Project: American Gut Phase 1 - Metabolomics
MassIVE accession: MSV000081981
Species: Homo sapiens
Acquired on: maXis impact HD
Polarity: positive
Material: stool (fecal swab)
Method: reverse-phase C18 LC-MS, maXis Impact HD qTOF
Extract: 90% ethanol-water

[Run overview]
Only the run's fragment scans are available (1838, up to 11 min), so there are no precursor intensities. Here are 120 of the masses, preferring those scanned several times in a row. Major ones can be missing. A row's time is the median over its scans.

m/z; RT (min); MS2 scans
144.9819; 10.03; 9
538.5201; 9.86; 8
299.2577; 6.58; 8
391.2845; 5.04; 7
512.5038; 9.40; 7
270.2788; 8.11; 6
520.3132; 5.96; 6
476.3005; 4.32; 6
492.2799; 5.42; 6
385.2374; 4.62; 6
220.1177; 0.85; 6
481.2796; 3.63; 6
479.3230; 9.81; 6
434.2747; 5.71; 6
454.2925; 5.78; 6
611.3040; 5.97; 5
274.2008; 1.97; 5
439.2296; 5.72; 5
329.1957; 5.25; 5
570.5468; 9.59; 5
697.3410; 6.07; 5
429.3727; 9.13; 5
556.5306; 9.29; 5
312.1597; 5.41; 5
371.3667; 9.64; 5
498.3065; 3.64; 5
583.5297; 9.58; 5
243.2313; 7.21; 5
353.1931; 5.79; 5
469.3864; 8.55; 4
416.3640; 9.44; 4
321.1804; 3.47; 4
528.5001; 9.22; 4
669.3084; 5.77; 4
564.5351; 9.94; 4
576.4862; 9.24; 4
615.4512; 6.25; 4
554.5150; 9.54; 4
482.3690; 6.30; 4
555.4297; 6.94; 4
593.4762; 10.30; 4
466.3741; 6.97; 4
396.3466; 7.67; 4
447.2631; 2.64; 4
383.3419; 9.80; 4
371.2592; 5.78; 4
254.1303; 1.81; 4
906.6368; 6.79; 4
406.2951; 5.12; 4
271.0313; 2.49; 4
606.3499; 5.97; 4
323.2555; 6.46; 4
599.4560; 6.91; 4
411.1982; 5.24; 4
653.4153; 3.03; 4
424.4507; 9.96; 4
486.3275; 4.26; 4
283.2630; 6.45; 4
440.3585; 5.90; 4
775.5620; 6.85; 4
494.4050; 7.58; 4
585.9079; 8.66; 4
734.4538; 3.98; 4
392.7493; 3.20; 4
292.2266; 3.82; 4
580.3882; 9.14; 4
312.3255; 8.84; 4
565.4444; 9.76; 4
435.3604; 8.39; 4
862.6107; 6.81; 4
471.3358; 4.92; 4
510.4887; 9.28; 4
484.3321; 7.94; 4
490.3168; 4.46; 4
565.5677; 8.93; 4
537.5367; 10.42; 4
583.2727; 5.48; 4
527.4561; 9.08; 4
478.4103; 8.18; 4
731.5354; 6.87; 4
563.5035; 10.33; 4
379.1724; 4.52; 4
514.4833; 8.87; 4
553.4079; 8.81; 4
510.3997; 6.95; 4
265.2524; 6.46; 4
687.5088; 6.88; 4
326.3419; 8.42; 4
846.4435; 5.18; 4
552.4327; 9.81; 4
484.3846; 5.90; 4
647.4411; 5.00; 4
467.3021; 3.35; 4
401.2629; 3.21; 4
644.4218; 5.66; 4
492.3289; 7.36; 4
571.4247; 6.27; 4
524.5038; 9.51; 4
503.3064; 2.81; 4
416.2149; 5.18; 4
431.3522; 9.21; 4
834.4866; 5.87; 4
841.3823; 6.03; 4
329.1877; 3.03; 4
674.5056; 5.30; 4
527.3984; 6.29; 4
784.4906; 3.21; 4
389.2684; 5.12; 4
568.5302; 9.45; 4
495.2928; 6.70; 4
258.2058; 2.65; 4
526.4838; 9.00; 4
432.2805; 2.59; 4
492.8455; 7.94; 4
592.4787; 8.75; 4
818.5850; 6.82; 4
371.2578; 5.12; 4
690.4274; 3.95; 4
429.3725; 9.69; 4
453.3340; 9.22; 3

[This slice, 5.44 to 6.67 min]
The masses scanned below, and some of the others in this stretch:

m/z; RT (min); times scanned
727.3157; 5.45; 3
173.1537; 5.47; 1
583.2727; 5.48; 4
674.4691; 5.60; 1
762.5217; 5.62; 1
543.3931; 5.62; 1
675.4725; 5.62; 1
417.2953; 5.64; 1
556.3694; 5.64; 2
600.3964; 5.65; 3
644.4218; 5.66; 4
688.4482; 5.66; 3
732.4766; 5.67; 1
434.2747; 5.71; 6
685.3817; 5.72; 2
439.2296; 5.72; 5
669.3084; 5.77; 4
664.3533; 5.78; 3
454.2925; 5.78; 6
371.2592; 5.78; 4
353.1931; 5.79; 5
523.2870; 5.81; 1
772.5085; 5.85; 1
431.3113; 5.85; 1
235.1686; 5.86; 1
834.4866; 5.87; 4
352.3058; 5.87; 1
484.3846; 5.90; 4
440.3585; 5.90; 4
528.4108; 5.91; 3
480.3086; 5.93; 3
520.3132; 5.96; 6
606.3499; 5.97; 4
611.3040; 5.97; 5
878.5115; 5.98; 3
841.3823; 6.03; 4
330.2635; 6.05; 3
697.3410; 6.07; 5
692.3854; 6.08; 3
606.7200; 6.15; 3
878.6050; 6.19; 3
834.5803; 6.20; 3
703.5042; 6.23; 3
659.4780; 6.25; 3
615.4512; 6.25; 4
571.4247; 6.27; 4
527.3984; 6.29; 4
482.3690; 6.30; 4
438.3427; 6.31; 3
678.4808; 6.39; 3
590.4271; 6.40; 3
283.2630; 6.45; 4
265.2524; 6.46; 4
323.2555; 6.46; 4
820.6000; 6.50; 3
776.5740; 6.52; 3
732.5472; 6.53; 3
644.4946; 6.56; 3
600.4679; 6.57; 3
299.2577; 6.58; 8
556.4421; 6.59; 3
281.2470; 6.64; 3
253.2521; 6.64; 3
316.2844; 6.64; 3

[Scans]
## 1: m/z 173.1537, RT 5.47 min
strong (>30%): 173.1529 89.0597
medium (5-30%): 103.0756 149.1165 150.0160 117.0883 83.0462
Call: C10H21O2+; most likely C10H20O2 as [M+H]+. No structure assigned.
Structure candidates for C10H20O2 [M+H]+, most likely first: Capric acid, CCCCCCCCCC(=O)O: 0.15; Hexyl butyrate, CCCCCCOC(=O)CCC: 0.06; Hexyl isobutyrate, CCCCCCOC(=O)C(C)C: 0.04; other: 0.75
Fragment ions: m/z 173.1529 C10H21O2+ precursor; m/z 103.0756 C5H11O2+ (C5H10 lost)

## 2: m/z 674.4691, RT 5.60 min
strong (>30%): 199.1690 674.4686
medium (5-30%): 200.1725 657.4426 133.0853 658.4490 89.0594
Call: Likely CCCCCCCCCC(=O)OCCOCCOCCOCCOCCOCCOCCOCCOCCOCCOCCO (C32H64O13, [M+NH4]+). Class: Fatty Acyls.
Structure candidates for C32H64O13 [M+NH4]+, most likely first: CCCCCCCCCC(=O)OCCOCCOCCOCCOCCOCCOCCOCCOCCOCCOCCO: 0.76; other: 0.24
Fragment ions: m/z 674.4686 C32H68NO13+ precursor; m/z 657.4426 C32H65O13+ (NH3 lost); m/z 199.1690 C12H23O2+; m/z 133.0853 C6H13O3+; m/z 89.0594 C4H9O2+

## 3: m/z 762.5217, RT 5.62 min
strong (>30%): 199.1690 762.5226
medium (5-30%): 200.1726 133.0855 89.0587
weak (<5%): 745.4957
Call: Likely CCCCCCCCCC(=O)OCCOCCOCCOCCOCCOCCOCCOCCOCCOCCOCCOCCOCCO (C36H72O15, [M+NH4]+).
Structure candidates for C36H72O15 [M+NH4]+, most likely first: CCCCCCCCCC(=O)OCCOCCOCCOCCOCCOCCOCCOCCOCCOCCOCCOCCOCCO: 0.73; other: 0.27
Fragment ions: m/z 762.5226 C36H76NO15+ precursor; m/z 745.4957 C36H73O15+ (NH3 lost); m/z 199.1690 C12H23O2+; m/z 133.0855 C6H13O3+; m/z 89.0587 C4H9O2+

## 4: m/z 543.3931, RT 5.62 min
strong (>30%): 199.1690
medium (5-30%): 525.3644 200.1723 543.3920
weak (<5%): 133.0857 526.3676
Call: Tentatively 2-Nonylquinolin-4(1h)-One, CCCCCCCCCc1cc(=O)c2ccccc2[nH]1 or a related isomer (C18H25NO, [2M+H]+). Another ion of the same compound would help confirm this.
Fragment ions: m/z 543.3920 C36H51N2O2+ precursor; m/z 199.1690 C12H23O2+

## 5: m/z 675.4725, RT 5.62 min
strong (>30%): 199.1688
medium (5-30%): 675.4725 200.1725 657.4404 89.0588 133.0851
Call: Likely CCCCCCCCCC(=O)OCCOCCOCCOCCOCCOCCOCCOCCOCCOCCOCCO (C32H64O13, [M+NH4]+). The selected precursor is its M+1 isotope peak.

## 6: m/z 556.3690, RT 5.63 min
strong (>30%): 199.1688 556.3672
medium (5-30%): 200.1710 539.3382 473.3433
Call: Likely CCCCCCCCCC(=O)OCCOCCOCCOCCOCCOCCOCCOCC(=O)O (C26H50O11, [M+NH4]+).
Structure candidates for C26H50O11 [M+NH4]+, most likely first: CCCCCCCCCC(=O)OCCOCCOCCOCCOCCOCCOCCOCC(=O)O: 0.75; other: 0.25
Fragment ions: m/z 556.3672 C26H54NO11+ precursor; m/z 539.3382 C26H51O11+ (NH3 lost); m/z 199.1688 C12H23O2+

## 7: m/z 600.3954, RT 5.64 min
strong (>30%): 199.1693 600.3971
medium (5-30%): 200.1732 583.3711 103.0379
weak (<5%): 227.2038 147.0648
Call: Best ion formula, uncertain: C28H58NO12+. A better scan would help confirm this.
Fragment ions: m/z 600.3971 C28H58NO12+ precursor; m/z 199.1693 C12H23O2+; m/z 147.0648 C6H11O4+; m/z 103.0379 C4H7O3+

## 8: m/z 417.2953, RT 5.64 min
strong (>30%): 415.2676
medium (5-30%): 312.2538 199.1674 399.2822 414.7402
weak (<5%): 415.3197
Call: Best ion formula, uncertain: C21H41N2O6+. A better scan would help confirm this. Some main peaks are unassigned, so the spectrum may be mixed.

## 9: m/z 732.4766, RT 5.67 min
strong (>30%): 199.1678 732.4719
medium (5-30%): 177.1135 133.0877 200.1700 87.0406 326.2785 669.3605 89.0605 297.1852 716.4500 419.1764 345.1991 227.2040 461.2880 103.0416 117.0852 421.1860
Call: Ion formula C34H70NO15+; adduct and structure open. Class: Carboxylic acids and derivatives. A better scan would help confirm this.
Fragment ions: m/z 732.4719 C34H70NO15+ precursor; m/z 419.1764 C15H31O13+; m/z 297.1852 C20H25O2+; m/z 199.1678 C12H23O2+; m/z 177.1135 C11H15NO+•

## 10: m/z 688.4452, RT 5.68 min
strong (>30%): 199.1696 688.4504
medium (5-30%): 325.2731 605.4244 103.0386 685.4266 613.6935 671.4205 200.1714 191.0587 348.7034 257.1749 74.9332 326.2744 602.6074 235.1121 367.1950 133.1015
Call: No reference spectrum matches. No confident formula. By mass alone: 133.1015 C10H13+, 103.0386 C4H7O3+.

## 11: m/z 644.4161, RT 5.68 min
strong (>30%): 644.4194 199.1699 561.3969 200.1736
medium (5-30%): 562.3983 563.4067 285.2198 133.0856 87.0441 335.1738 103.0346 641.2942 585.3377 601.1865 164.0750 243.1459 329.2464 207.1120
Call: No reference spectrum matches. No confident formula. By mass alone: 133.0856 C6H13O3+, 87.0441 C4H7O2+.

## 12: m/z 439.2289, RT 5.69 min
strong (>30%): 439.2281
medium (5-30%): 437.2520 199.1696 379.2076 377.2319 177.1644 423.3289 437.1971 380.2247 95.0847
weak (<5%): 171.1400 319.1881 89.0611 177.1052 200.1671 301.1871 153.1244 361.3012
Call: Best ion formula, uncertain: C21H36NaO8+. A better scan would help confirm this.

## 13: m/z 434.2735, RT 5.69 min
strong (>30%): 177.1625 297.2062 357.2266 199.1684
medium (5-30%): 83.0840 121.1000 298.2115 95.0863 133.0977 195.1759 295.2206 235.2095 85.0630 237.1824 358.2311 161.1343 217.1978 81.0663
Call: Ion formula C21H40NO8+; adduct and structure open. A better scan would help confirm this.
Fragment ions: m/z 357.2266 C19H33O6+ (C2H7NO2 lost); m/z 297.2062 C17H29O4+ (C4H11NO4 lost); m/z 199.1684 C12H23O2+; m/z 177.1625 C13H21+; m/z 121.1000 C9H13+

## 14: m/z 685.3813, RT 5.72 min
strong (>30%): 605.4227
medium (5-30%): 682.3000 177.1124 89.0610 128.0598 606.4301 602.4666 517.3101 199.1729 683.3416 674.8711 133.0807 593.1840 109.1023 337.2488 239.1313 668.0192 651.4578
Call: Best ion formula, uncertain: C30H62NaO13S+.

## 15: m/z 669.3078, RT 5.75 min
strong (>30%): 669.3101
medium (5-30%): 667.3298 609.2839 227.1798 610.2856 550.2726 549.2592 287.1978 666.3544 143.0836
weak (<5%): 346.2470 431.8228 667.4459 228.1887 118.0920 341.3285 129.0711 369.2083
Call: Best ion formula, uncertain: C31H50NaO14+. A better scan would help confirm this.

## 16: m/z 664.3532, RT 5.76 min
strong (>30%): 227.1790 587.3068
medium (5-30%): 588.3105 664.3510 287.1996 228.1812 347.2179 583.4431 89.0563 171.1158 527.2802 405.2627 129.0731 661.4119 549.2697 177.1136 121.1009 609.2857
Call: Best ion formula, uncertain: C31H54NO14+. Another ion of the same compound would help confirm this.
Fragment ions: m/z 664.3510 C31H54NO14+ precursor; m/z 587.3068 C29H47O12+ (C2H7NO2 lost); m/z 549.2697 C29H41O10+; m/z 527.2802 C27H43O10+ (C4H11NO4 lost); m/z 405.2627 C24H37O5+; m/z 287.1996 C19H27O2+; m/z 227.1790 C17H23+; m/z 171.1158 C13H15+; m/z 121.1009 C9H13+

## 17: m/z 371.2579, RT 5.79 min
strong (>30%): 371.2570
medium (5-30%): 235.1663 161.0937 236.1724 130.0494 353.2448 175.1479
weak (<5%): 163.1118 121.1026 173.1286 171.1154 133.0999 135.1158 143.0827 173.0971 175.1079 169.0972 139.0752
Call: Ion formula C24H35O3+; adduct and structure open.

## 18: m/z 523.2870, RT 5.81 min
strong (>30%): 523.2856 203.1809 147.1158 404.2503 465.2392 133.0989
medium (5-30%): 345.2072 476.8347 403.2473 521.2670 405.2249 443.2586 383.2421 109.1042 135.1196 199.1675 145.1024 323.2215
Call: Best ion formula, uncertain: C26H44NaO9+.

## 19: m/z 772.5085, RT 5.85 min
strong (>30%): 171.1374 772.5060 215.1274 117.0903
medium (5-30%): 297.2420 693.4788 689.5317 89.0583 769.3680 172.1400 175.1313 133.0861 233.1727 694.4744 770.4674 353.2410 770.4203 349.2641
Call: Best ion formula, uncertain: C37H74NO15+. A better scan would help confirm this.
Fragment ions: m/z 772.5060 C37H74NO15+ precursor; m/z 694.4744 C35H68NO12+ (C2H6O3 lost); m/z 693.4788 C36H69O12+ (CH5NO3 lost); m/z 297.2420 C18H33O3+; m/z 233.1727 C12H25O4+; m/z 215.1274 C11H19O4+; m/z 175.1313 C9H19O3+; m/z 171.1374 C10H19O2+; m/z 133.0861 C6H13O3+; m/z 117.0903 C6H13O2+

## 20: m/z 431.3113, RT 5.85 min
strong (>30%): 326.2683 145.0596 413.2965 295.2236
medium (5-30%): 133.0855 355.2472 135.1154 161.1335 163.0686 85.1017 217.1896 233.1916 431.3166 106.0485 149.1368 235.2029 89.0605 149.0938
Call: Best ion formula, uncertain: C22H43N2O6+. A better scan would help confirm this.
Fragment ions: m/z 355.2472 C20H35O5+ (C2H8N2O lost); m/z 326.2683 C19H36NO3+ (C3H7NO3 lost); m/z 217.1896 C11H25N2O2+; m/z 145.0596 C5H9N2O3+; m/z 135.1154 C10H15+; m/z 106.0485 C3H8NO3+; m/z 85.1017 C6H13+

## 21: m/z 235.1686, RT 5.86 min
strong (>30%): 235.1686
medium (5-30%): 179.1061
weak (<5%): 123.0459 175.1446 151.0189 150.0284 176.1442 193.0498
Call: C15H23O2+; most likely C15H22O2 as [M+H]+. No structure assigned.
Structure candidates for C15H22O2 [M+H]+, most likely first: butyl 4-tert-butylbenzoate, CCCCOC(=O)c1ccc(C(C)(C)C)cc1: 0.13; other: 0.87
Fragment ions: m/z 235.1686 C15H23O2+ precursor; m/z 179.1061 C11H15O2+ (C4H8 lost)

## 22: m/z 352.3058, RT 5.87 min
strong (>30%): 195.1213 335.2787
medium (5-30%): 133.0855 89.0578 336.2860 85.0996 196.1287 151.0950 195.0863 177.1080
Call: Best ion formula, uncertain: C18H42NO5+. A better scan would help confirm this.
Structure candidates for C18H38O5 [M+NH4]+, most likely first: 2-[2-[2-(2-decoxyethoxy)ethoxy]ethoxy]ethanol, CCCCCCCCCCOCCOCCOCCOCCO: 0.39; other: 0.61
Fragment ions: m/z 335.2787 C18H39O5+ (NH3 lost); m/z 195.1213 C8H19O5+ (C10H23N lost); m/z 151.0950 C6H15O4+

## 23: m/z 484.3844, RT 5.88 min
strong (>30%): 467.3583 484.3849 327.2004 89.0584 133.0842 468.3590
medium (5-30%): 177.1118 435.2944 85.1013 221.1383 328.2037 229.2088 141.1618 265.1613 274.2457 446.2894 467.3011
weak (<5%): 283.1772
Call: Best ion formula, uncertain: C24H54NO8+. A better scan would help confirm this.
Structure candidates for C24H50O8 [M+NH4]+, most likely first: CCCCCCCCCCOCCOCCOCCOCCOCCOCCOCCO: 0.27; CCCCCCCCCCC(O)COCCOCCOCCOCCOCCOCCO: 0.04; other: 0.69
Fragment ions: m/z 484.3849 C24H54NO8+ precursor; m/z 467.3583 C24H51O8+ (NH3 lost); m/z 327.2004 C14H31O8+ (C10H23N lost); m/z 221.1383 C10H21O5+; m/z 177.1118 C8H17O4+; m/z 89.0584 C4H9O2+; m/z 85.1013 C6H13+

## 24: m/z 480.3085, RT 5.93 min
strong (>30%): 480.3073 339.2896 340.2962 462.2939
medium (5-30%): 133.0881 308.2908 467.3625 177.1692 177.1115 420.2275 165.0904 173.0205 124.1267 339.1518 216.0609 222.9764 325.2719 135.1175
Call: Ion formula C23H47NO7P+; adduct and structure open. Class: Glycerophospholipids.
Fragment ions: m/z 480.3073 C23H47NO7P+ precursor; m/z 462.2939 C23H45NO6P+ (H2O lost); m/z 339.2896 C21H39O3+ (C2H8NO4P lost); m/z 325.2719 C20H37O3+ (C3H10NO4P lost); m/z 177.1115 C8H17O4+; m/z 173.0205 C3H10O6P+; m/z 165.0904 C10H13O2+; m/z 133.0881 C9H11N+•

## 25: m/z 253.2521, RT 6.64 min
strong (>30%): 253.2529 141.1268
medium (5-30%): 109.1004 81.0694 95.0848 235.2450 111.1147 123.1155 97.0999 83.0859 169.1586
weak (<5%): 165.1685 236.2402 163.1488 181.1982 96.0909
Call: Ion formula C17H33O+; adduct and structure open.
Fragment ions: m/z 253.2529 C17H33O+ precursor; m/z 169.1586 C11H21O+ (C6H12 lost); m/z 141.1268 C9H17O+ (C8H16 lost); m/z 123.1155 C9H15+ (C8H18O lost); m/z 109.1004 C8H13+ (C9H20O lost); m/z 97.0999 C7H13+ (C10H20O lost); m/z 95.0848 C7H11+ (C10H22O lost); m/z 83.0859 C6H11+ (C11H22O lost); m/z 81.0694 C6H9+ (C11H24O lost)

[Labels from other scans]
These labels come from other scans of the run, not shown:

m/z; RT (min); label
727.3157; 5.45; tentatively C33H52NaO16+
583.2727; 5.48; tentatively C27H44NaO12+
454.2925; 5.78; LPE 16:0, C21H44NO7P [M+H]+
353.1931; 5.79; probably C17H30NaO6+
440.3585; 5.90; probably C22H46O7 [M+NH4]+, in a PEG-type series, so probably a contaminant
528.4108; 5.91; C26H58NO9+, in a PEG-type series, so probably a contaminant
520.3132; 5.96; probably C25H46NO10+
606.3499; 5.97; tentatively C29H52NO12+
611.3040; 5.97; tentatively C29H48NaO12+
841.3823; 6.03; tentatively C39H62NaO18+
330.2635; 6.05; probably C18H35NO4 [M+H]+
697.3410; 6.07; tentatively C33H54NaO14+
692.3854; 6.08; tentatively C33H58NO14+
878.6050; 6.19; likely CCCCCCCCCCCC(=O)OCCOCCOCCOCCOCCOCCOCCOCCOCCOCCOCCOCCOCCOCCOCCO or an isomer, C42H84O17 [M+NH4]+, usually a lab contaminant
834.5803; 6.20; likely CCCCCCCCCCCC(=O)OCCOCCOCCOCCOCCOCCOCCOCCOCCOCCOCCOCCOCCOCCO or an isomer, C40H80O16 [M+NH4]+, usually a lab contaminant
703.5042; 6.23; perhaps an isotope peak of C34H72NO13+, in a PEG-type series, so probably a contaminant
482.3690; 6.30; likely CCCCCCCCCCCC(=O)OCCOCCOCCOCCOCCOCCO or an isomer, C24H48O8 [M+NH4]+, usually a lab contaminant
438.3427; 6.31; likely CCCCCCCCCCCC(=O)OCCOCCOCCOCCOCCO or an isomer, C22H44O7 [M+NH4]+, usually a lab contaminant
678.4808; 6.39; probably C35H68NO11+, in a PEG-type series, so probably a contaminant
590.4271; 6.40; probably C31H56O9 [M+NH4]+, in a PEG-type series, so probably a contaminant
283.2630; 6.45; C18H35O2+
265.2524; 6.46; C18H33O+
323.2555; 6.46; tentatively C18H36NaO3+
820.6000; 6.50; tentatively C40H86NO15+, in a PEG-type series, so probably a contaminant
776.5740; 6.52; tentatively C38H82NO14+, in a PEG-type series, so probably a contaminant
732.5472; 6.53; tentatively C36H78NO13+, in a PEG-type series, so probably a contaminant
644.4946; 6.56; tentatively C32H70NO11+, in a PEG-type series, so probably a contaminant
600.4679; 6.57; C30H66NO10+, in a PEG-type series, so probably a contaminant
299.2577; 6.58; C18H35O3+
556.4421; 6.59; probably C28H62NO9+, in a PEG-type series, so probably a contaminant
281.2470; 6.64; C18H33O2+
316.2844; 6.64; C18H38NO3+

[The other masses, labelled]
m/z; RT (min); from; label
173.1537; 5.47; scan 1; probably C10H20O2 [M+H]+
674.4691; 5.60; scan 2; likely CCCCCCCCCC(=O)OCCOCCOCCOCCOCCOCCOCCOCCOCCOCCOCCO, C32H64O13 [M+NH4]+, usually a lab contaminant
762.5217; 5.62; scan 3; likely CCCCCCCCCC(=O)OCCOCCOCCOCCOCCOCCOCCOCCOCCOCCOCCOCCOCCO, C36H72O15 [M+NH4]+, usually a lab contaminant
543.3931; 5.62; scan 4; tentatively 2-Nonylquinolin-4(1h)-One or an isomer, C18H25NO [2M+H]+
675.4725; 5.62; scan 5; perhaps an isotope peak of C32H68NO13+
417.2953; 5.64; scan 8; tentatively C21H41N2O6+ (the spectrum may be mixed)
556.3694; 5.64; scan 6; likely CCCCCCCCCC(=O)OCCOCCOCCOCCOCCOCCOCCOCC(=O)O, C26H50O11 [M+NH4]+, usually a lab contaminant
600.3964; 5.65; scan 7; tentatively C28H58NO12+, in a PEG-type series, so probably a contaminant
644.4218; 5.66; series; likely a PEG-type polymer or detergent, one of a series with steps of C2H4O
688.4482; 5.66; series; likely a PEG-type polymer or detergent, one of a series with steps of C2H4O
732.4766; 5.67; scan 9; probably C34H70NO15+, in a PEG-type series, so probably a contaminant
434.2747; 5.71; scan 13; probably C21H40NO8+
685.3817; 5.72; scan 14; tentatively C30H62NaO13S+
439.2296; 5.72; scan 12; tentatively C21H36NaO8+
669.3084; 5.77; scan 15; tentatively C31H50NaO14+
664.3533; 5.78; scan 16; tentatively C31H54NO14+
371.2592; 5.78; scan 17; probably C24H35O3+
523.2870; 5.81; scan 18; tentatively C26H44NaO9+
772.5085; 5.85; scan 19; tentatively C37H74NO15+
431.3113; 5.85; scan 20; tentatively C22H43N2O6+
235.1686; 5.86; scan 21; probably C15H22O2 [M+H]+
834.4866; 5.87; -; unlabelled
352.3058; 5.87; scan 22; tentatively C18H42NO5+, in a PEG-type series, so probably a contaminant
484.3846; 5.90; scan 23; tentatively C24H54NO8+, in a PEG-type series, so probably a contaminant
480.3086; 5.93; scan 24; C23H47NO7P+
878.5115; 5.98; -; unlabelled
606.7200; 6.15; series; likely a PEG-type polymer or detergent, one of a series with steps of C2H4O
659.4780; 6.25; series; likely a PEG-type polymer or detergent, one of a series with steps of C2H4O
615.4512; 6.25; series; likely a PEG-type polymer or detergent, one of a series with steps of C2H4O
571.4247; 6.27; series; likely a PEG-type polymer or detergent, one of a series with steps of C2H4O
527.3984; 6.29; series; likely a PEG-type polymer or detergent, one of a series with steps of C2H4O
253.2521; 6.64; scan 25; C17H33O+